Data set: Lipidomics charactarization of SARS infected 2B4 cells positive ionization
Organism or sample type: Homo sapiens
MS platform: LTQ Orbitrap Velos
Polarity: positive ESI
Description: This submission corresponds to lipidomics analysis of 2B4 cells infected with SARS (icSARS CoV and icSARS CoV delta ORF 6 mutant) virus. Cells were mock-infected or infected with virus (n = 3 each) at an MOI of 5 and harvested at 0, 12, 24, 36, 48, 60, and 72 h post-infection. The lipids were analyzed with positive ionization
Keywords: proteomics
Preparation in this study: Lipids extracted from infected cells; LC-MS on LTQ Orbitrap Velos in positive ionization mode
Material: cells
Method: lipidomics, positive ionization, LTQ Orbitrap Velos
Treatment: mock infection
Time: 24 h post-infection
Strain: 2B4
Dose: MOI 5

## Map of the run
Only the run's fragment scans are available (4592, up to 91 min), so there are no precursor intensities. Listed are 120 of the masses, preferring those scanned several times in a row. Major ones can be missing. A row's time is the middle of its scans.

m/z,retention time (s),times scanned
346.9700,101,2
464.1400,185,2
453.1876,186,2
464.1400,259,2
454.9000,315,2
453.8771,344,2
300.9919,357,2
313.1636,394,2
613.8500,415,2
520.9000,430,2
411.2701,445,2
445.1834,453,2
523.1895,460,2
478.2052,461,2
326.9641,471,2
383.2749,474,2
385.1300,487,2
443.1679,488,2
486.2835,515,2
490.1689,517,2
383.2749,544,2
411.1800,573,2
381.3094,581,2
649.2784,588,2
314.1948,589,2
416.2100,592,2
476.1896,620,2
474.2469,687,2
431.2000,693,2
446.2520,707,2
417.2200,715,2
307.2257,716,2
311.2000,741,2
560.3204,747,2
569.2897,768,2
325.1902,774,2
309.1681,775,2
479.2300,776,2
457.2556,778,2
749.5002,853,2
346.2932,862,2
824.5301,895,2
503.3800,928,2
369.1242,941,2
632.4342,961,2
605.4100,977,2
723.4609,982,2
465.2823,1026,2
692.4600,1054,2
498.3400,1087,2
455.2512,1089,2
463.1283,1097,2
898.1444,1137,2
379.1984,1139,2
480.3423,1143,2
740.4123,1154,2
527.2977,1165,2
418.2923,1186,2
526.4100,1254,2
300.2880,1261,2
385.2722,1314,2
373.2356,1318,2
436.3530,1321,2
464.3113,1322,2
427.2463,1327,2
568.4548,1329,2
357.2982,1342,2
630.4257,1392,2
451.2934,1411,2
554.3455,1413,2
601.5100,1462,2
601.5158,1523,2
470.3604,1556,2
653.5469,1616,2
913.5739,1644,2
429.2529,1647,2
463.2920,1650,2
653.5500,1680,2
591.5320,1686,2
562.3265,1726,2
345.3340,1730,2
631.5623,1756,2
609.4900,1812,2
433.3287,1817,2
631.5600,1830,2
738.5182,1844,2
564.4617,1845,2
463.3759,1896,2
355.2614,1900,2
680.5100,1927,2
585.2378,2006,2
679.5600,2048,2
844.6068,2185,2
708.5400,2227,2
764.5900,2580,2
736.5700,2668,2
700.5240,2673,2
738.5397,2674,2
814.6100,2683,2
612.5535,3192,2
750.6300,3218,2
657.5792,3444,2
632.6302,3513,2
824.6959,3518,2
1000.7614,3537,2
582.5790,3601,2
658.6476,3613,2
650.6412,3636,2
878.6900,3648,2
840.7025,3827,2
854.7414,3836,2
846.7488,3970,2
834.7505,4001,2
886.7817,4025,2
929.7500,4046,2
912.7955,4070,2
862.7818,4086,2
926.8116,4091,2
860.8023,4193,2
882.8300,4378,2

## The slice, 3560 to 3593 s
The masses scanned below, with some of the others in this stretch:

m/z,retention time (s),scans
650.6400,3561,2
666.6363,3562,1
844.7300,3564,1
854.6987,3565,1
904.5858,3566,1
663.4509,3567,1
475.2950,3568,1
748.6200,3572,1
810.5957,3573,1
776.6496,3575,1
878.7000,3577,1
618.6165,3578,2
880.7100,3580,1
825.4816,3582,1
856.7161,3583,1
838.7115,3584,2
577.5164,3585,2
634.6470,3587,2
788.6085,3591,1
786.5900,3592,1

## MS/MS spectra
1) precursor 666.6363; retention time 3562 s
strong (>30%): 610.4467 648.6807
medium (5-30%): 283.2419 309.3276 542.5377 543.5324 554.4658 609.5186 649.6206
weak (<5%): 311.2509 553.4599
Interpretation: Ion formula probably C42H84NO4+. Much of the strong signal is not assigned to this ion.

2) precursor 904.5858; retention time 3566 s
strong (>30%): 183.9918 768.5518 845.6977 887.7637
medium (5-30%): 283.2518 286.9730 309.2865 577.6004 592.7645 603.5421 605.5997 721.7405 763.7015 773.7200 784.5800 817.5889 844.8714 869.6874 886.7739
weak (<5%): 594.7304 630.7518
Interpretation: Ion formula probably C47H87NO13P+. Estimated probability 0.58.
Peak assignments: 183.9918 = C7H5O4P+•; 605.5997 = C44H77+; 768.5518 = C43H79NO8P+; 784.5800 = C44H83NO8P+

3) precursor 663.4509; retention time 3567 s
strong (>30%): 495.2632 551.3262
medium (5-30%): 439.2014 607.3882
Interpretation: C42H63O4P, seen as [M+H]+. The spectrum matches Tris(2,4-di-tert-butylphenyl)phosphate, CC(C)(C)c1ccc(OP(=O)(Oc2ccc(C(C)(C)C)cc2C(C)(C)C)Oc2ccc(C(C)(C)C)cc2C(C)(C)C)c(C(C)(C)C)c1 (MSI level 2).
Peak assignments: 439.2014 = C26H32O4P+; 495.2632 = C30H40O4P+; 551.3262 = C34H48O4P+; 607.3882 = C38H56O4P+ loss of C4H8

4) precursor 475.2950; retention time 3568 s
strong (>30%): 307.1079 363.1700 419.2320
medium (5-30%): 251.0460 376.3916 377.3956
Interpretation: Ion C28H44O4P+, likely [M+H]+ of C28H43O4P; structure open. Estimated probability 0.97.
Peak assignments: 251.0460 = C12H12O4P+; 307.1079 = C16H20O4P+; 363.1700 = C20H28O4P+; 419.2320 = C24H36O4P+ loss of C4H8
Candidates for C28H43O4P [M+H]+, with the chance of each: bis(2,4-ditert-butylphenyl) hydrogen phosphate, CC(C)(C)c1ccc(OP(=O)(O)Oc2ccc(C(C)(C)C)cc2C(C)(C)C)c(C(C)(C)C)c1: 0.35; something else: 0.65

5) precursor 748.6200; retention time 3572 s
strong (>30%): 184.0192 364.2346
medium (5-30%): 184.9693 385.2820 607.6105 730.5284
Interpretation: Ion formula probably C42H87NO7P+. A better scan would help confirm this. Much of the strong signal is not assigned to this ion.

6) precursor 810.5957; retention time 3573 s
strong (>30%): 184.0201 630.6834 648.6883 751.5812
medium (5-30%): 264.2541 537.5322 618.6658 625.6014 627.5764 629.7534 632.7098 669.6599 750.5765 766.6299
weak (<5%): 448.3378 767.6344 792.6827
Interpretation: Ion formula probably C46H85NO8P+. Much of the strong signal is not assigned to this ion.

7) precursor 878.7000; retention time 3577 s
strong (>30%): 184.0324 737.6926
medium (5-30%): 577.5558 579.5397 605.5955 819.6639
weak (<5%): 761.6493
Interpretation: Ion formula probably C52H97NO7P+. A better scan would help confirm this. Estimated probability 0.58.
Peak assignments: 737.6926 = C47H94O3P+

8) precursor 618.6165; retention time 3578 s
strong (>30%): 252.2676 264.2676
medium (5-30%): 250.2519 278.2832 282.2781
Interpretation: Level 3: Cer 18:1;O2/23:0 | C41H81NO3 | [M+H-H2O]+.
Peak assignments: 250.2519 = C17H32N+; 252.2676 = C17H34N+; 264.2676 = C18H34N+; 278.2832 = C19H36N+; 282.2781 = C18H36NO+

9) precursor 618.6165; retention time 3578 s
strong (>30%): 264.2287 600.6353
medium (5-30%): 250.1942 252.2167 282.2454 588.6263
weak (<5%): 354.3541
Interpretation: The ion is C41H80NO2+. A better scan would help confirm this. Much of the strong signal is not assigned to this ion.

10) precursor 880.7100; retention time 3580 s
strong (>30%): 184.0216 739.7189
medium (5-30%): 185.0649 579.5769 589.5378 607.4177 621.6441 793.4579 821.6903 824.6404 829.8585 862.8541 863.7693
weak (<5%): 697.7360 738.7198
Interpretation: Ion formula probably C52H99NO7P+. A better scan would help confirm this.

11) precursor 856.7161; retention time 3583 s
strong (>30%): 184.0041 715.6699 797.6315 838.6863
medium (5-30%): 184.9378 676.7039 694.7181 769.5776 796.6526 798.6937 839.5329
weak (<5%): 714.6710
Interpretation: Ion formula probably C50H98NO9+. A better scan would help confirm this.

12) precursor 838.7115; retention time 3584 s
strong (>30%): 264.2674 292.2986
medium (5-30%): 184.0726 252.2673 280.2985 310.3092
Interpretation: hexosylceramide; HexCer 44:2;O2; C50H95NO8; [M+H]+.
Peak assignments: 252.2673 = C17H34N+; 264.2674 = C18H34N+; 280.2985 = C19H38N+; 292.2986 = C20H38N+; 310.3092 = C20H40NO+

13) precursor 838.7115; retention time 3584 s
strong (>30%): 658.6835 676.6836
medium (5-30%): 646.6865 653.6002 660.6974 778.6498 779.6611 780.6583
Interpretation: Ion C50H96NO8+, likely [M+H]+ of C50H95NO8; structure open. A better scan would help confirm this. Estimated probability 0.91.
Peak assignments: 646.6865 = C44H88NO+; 658.6835 = C45H88NO+; 660.6974 = C45H90NO+; 676.6836 = C49H88+•; 778.6498 = C47H88NO7+ loss of C3H8O; 779.6611 = C47H89NO7+•

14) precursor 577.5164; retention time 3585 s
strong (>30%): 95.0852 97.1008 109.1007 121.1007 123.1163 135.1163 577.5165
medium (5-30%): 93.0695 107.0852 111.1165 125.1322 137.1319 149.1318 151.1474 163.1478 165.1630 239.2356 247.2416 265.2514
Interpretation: The ion is C37H69O4+. Estimated probability 1.00.
Peak assignments: 93.0695 = C7H9+; 95.0852 = C7H11+; 97.1008 = C7H13+; 107.0852 = C8H11+; 109.1007 = C8H13+; 111.1165 = C8H15+; 121.1007 = C9H13+; 123.1163 = C9H15+; 125.1322 = C9H17+; 135.1163 = C10H15+; 137.1319 = C10H17+; 149.1318 = C11H17+; 151.1474 = C11H19+; 163.1478 = C12H19+; 165.1630 = C12H21+; 239.2356 = C16H31O+; 247.2416 = C18H31+; 265.2514 = C18H33O+; 577.5165 = C37H69O4+ precursor

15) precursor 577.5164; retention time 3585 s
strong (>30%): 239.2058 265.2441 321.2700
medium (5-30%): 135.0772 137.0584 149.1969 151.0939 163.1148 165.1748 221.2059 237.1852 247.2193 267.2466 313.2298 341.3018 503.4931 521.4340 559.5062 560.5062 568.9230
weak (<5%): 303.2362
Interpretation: The ion is C37H69O4+. A better scan would help confirm this. Much of the strong signal is not assigned to this ion.

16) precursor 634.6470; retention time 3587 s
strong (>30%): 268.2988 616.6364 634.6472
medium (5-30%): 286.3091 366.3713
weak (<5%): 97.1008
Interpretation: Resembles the [M+H]+ spectrum of Cer 42:1;O2 (m/z 650.6446); the precursor differs by -O. Likely C42H83NO2, observed as [M+H]+. Suggests one oxygen fewer (a deoxy form). The scaffold is a hypothesis.
Peak assignments: 97.1008 = C7H13+; 268.2988 = C18H38N+; 286.3091 = C18H40NO+; 366.3713 = C24H48NO+; 616.6364 = C42H82NO+ loss of H2O; 634.6472 = C42H84NO2+ precursor

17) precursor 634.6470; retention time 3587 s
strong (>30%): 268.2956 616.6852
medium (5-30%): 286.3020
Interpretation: The ion is C42H84NO2+. A better scan would help confirm this. Much of the strong signal is not assigned to this ion.

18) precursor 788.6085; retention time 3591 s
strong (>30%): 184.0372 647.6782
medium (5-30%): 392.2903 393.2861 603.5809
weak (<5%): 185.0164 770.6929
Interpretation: Ion formula probably C44H87NO8P+. Estimated probability 0.68. Likely class: Glycerophospholipids. A better scan would help confirm this.
Peak assignments: 184.0372 = C4H11NO5P+; 392.2903 = C20H43NO4P+; 603.5809 = C37H80O3P+

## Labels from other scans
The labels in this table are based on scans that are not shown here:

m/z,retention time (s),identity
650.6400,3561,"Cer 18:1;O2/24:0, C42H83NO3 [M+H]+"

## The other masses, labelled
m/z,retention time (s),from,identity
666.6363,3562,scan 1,tentatively C42H84NO4+ (the spectrum may be mixed)
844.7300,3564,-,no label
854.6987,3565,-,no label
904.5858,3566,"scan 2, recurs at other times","tentatively C47H87NO13P+ (perhaps background, or a peak's tail)"
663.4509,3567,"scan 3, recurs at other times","putatively Tris(2,4-di-tert-butylphenyl)phosphate, C42H63O4P [M+H]+, usually a lab contaminant (perhaps background, or a peak's tail)"
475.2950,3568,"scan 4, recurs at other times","probably C28H43O4P [M+H]+ (perhaps background, or a peak's tail)"
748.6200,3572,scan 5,tentatively C42H87NO7P+ (the spectrum may be mixed)
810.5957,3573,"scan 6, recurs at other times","tentatively C46H85NO8P+ (the spectrum may be mixed) (perhaps background, or a peak's tail)"
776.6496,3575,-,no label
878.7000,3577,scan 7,tentatively C52H97NO7P+
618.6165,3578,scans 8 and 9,"Cer 18:1;O2/23:0, C41H81NO3 [M+H-H2O]+"
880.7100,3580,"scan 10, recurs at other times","tentatively C52H99NO7P+ (perhaps background, or a peak's tail)"
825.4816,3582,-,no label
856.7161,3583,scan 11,tentatively C50H98NO9+
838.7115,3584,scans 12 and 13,"HexCer 44:2;O2, C50H95NO8 [M+H]+"
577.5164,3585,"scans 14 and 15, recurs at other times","C37H69O4+ (perhaps background, or a peak's tail)"
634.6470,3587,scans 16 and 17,probably C42H83NO2 [M+H]+
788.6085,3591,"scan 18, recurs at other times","tentatively C44H87NO8P+ (perhaps background, or a peak's tail)"
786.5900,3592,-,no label